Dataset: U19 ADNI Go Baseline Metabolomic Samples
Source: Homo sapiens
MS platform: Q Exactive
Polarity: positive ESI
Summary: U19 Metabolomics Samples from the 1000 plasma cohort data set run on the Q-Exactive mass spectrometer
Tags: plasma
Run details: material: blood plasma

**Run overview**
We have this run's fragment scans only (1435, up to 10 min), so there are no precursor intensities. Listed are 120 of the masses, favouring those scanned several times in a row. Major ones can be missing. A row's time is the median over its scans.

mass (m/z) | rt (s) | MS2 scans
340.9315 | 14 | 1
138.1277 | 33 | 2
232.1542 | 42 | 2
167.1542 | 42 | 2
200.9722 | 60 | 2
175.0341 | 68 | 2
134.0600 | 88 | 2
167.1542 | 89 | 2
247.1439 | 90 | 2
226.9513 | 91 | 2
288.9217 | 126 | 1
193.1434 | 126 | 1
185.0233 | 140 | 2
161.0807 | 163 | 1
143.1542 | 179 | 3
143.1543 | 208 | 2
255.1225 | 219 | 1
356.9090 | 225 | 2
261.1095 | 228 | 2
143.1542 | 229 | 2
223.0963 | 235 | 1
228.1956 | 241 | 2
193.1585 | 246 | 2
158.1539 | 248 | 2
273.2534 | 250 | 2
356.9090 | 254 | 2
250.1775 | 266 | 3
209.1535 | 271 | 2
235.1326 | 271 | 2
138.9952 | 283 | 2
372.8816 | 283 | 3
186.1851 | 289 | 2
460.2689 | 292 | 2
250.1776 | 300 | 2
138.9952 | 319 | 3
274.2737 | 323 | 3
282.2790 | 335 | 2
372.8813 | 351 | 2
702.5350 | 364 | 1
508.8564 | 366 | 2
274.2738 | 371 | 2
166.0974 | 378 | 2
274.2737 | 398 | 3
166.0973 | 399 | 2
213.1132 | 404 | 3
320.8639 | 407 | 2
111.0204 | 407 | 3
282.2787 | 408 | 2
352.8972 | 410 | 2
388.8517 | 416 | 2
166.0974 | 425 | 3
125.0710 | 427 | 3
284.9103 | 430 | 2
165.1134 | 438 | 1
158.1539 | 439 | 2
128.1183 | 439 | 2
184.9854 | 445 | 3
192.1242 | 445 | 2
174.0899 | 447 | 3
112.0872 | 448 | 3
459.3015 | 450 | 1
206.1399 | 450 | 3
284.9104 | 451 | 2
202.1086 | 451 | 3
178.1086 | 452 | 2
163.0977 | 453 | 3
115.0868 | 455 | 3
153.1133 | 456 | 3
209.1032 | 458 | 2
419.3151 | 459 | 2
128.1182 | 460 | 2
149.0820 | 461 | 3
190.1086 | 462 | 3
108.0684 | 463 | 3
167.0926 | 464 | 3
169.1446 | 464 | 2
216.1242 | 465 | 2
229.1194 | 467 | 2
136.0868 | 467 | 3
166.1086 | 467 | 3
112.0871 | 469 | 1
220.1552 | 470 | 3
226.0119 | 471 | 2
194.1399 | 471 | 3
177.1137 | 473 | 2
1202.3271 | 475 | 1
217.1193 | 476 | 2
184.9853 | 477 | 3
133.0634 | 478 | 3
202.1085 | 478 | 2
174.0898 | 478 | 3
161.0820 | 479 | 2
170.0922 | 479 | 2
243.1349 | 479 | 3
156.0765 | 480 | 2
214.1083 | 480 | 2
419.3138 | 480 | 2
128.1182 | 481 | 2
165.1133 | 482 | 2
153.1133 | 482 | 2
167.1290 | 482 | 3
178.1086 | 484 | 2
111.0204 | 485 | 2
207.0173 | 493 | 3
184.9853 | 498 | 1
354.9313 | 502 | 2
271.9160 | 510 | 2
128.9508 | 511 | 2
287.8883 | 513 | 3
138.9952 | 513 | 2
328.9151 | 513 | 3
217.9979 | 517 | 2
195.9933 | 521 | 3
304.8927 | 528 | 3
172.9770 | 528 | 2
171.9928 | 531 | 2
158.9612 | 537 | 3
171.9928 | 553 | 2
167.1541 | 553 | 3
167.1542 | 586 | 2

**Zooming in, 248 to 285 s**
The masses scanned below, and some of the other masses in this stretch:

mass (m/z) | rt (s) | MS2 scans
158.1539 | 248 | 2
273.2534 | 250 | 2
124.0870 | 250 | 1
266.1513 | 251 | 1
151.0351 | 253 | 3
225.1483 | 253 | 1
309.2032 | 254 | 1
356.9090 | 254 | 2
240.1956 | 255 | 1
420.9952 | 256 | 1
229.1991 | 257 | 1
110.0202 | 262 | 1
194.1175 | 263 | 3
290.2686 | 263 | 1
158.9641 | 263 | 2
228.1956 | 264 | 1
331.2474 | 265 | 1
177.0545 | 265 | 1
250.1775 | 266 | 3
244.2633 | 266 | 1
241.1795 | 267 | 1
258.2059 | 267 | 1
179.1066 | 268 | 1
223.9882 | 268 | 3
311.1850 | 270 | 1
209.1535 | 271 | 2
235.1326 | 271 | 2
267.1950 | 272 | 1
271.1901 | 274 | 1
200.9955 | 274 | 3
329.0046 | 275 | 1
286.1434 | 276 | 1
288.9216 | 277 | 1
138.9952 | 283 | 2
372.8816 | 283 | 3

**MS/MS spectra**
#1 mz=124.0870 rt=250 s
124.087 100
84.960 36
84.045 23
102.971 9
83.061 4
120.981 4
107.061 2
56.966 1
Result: Ion formula probably C6H10N3+. This spectrum alone may not be enough to confirm it.

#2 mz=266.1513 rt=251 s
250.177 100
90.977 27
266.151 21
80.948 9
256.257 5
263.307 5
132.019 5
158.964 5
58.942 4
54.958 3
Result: Ion formula probably C13H25KNO2+. Another ion of the same compound would help confirm this. Some main peaks are unassigned, so the spectrum may be mixed.

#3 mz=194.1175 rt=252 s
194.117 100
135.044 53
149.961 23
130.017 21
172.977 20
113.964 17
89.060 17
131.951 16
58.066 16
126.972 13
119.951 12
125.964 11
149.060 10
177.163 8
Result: Composition C11H16NO2+; not identified further. A better scan would help confirm this.

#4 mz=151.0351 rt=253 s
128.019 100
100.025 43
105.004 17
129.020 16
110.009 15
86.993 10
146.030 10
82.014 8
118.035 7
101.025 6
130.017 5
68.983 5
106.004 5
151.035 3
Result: Probably not a sample metabolite as such: magnesium adduct ion, MgC5H7N2O2+. Estimated probability 0.79.

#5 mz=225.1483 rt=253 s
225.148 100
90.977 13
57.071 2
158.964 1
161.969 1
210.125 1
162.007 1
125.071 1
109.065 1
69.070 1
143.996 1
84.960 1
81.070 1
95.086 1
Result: Composition C13H21O3+; not identified further. A better scan would help confirm this.

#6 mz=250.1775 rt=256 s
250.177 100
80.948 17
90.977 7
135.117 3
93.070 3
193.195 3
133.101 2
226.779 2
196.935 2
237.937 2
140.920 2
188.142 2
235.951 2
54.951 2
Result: Composition C13H25NNaO2+; not identified further. Another ion of the same compound would help confirm this.

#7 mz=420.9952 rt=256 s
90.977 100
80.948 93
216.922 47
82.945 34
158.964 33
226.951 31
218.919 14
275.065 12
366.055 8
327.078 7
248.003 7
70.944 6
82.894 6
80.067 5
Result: Likely inorganic or metal-containing ion. Estimated probability 0.80.

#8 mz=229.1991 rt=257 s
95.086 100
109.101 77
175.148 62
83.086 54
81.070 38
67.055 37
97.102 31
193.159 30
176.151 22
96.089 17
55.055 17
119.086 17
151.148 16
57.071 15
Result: Composition C13H26NO2+; not identified further. What was isolated is the M+1 isotope of that ion. Estimated probability 0.98.

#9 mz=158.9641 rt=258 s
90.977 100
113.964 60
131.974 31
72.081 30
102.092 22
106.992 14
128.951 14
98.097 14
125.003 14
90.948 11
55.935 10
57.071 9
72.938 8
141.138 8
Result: Likely salt cluster ion. Estimated probability 0.80.

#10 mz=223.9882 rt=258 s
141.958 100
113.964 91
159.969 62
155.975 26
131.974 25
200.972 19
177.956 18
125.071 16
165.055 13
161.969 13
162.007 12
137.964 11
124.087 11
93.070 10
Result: Likely inorganic or metal-containing ion. Estimated probability 0.80.

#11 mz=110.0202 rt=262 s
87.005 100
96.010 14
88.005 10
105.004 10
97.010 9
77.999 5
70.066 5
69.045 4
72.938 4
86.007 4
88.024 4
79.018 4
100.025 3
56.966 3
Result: Likely inorganic or metal-containing ion. Estimated probability 0.91.

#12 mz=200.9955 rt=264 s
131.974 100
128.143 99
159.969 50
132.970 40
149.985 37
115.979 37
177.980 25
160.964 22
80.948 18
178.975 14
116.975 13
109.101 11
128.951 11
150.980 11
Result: Likely inorganic or metal-containing ion. Estimated probability 0.80.

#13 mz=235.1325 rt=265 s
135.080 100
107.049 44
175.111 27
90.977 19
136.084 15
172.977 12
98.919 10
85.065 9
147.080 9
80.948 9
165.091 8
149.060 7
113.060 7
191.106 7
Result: C14H19O3+; most likely C14H18O3 as [M+H]+. No structure assigned. Estimated probability 0.83.
Assigned peaks:
191.106 = C12H15O2+ (C2H4O lost)
175.111 = C12H15O+ (C2H4O2 lost)
165.091 = C10H13O2+ (C4H6O lost)
149.060 = C9H9O2+ (C5H10O lost)
147.080 = C10H11O+ (C4H8O2 lost)
135.080 = C9H11O+ (C5H8O2 lost)
113.060 = C6H9O2+ (C8H10O lost)
107.049 = C7H7O+ (C7H12O2 lost)
85.065 = C5H9O+ (C9H10O2 lost)

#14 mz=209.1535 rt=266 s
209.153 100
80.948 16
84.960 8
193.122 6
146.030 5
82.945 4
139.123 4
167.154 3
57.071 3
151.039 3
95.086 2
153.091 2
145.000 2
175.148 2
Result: Composition C13H21O2+; not identified further. A better scan would help confirm this.

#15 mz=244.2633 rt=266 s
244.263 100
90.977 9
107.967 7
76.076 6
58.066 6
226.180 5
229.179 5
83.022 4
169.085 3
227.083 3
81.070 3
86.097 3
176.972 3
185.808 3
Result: C15H34NO+; most likely C15H33NO as [M+H]+. No structure assigned.

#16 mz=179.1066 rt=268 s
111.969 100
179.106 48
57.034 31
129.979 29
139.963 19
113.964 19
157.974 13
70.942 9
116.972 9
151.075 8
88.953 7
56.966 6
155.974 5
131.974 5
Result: Composition C11H15O2+; not identified further. A better scan would help confirm this. Some main peaks are unassigned, so the spectrum may be mixed.

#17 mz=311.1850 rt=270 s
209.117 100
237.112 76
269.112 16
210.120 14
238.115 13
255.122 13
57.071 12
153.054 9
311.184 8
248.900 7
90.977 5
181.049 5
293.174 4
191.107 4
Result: C17H27O5+; most likely C17H26O5 as [M+H]+. No structure assigned. Estimated probability 0.80.
Assigned peaks:
311.184 = C17H27O5+ precursor
293.174 = C17H25O4+ (H2O lost)
255.122 = C13H19O5+ (C4H8 lost)
237.112 = C13H17O4+ (C4H10O lost)
209.117 = C12H17O3+ (C5H10O2 lost)
191.107 = C12H15O2+ (C5H12O3 lost)
181.049 = C9H9O4+ (C8H18O lost)
153.054 = C8H9O3+ (C9H18O2 lost)
57.071 = C4H9+

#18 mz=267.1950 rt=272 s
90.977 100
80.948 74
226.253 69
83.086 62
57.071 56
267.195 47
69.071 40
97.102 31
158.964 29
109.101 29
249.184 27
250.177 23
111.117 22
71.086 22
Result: Ion formula probably C16H27O3+. Estimated probability 0.77.
Assigned peaks:
267.195 = C16H27O3+ precursor
249.184 = C16H25O2+ (H2O lost)
111.117 = C8H15+ (C8H12O3 lost)
109.101 = C8H13+ (C8H14O3 lost)
97.102 = C7H13+ (C9H14O3 lost)
83.086 = C6H11+ (C10H16O3 lost)
71.086 = C5H11+ (C11H16O3 lost)
69.071 = C5H9+ (C11H18O3 lost)
57.071 = C4H9+

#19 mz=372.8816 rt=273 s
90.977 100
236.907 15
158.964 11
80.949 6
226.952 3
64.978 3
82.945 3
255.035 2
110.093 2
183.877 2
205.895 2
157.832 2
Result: Likely inorganic or metal-containing ion. Estimated probability 0.80.

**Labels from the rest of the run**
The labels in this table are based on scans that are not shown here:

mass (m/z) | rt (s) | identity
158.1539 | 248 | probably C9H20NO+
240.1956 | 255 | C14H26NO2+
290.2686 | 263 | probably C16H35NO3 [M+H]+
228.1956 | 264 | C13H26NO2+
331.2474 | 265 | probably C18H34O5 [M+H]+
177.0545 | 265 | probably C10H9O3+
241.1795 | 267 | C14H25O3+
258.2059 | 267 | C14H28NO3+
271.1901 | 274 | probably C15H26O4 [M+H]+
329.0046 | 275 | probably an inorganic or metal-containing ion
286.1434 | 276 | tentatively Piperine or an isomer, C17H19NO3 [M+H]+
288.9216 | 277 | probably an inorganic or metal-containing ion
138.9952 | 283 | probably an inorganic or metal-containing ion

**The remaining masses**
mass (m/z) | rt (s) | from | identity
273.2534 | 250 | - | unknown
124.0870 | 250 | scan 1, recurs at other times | tentatively C6H10N3+ (perhaps background, or a peak's tail)
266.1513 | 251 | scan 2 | tentatively C13H25KNO2+ (the spectrum may be mixed)
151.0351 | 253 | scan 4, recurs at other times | probably a magnesium adduct ion (perhaps background, or a peak's tail)
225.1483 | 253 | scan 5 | probably C13H21O3+
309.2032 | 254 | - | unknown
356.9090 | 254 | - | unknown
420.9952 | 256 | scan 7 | probably an inorganic or metal-containing ion
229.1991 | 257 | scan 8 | perhaps an isotope peak of C13H26NO2+
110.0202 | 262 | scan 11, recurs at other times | probably an inorganic or metal-containing ion (perhaps background, or a peak's tail)
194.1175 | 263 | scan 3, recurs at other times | probably C11H16NO2+ (perhaps background, or a peak's tail)
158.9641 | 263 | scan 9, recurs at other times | probably a salt cluster ion (perhaps background, or a peak's tail)
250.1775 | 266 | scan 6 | probably C13H25NNaO2+
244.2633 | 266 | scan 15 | probably C15H33NO [M+H]+
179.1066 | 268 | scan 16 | probably C11H15O2+ (the spectrum may be mixed)
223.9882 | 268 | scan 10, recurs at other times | probably an inorganic or metal-containing ion (perhaps background, or a peak's tail)
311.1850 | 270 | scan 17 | probably C17H26O5 [M+H]+
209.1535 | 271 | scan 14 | probably C13H21O2+
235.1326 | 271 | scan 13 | probably C14H18O3 [M+H]+
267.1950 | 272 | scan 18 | tentatively C16H27O3+
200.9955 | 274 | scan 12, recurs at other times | probably an inorganic or metal-containing ion (perhaps background, or a peak's tail)
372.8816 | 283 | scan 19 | probably an inorganic or metal-containing ion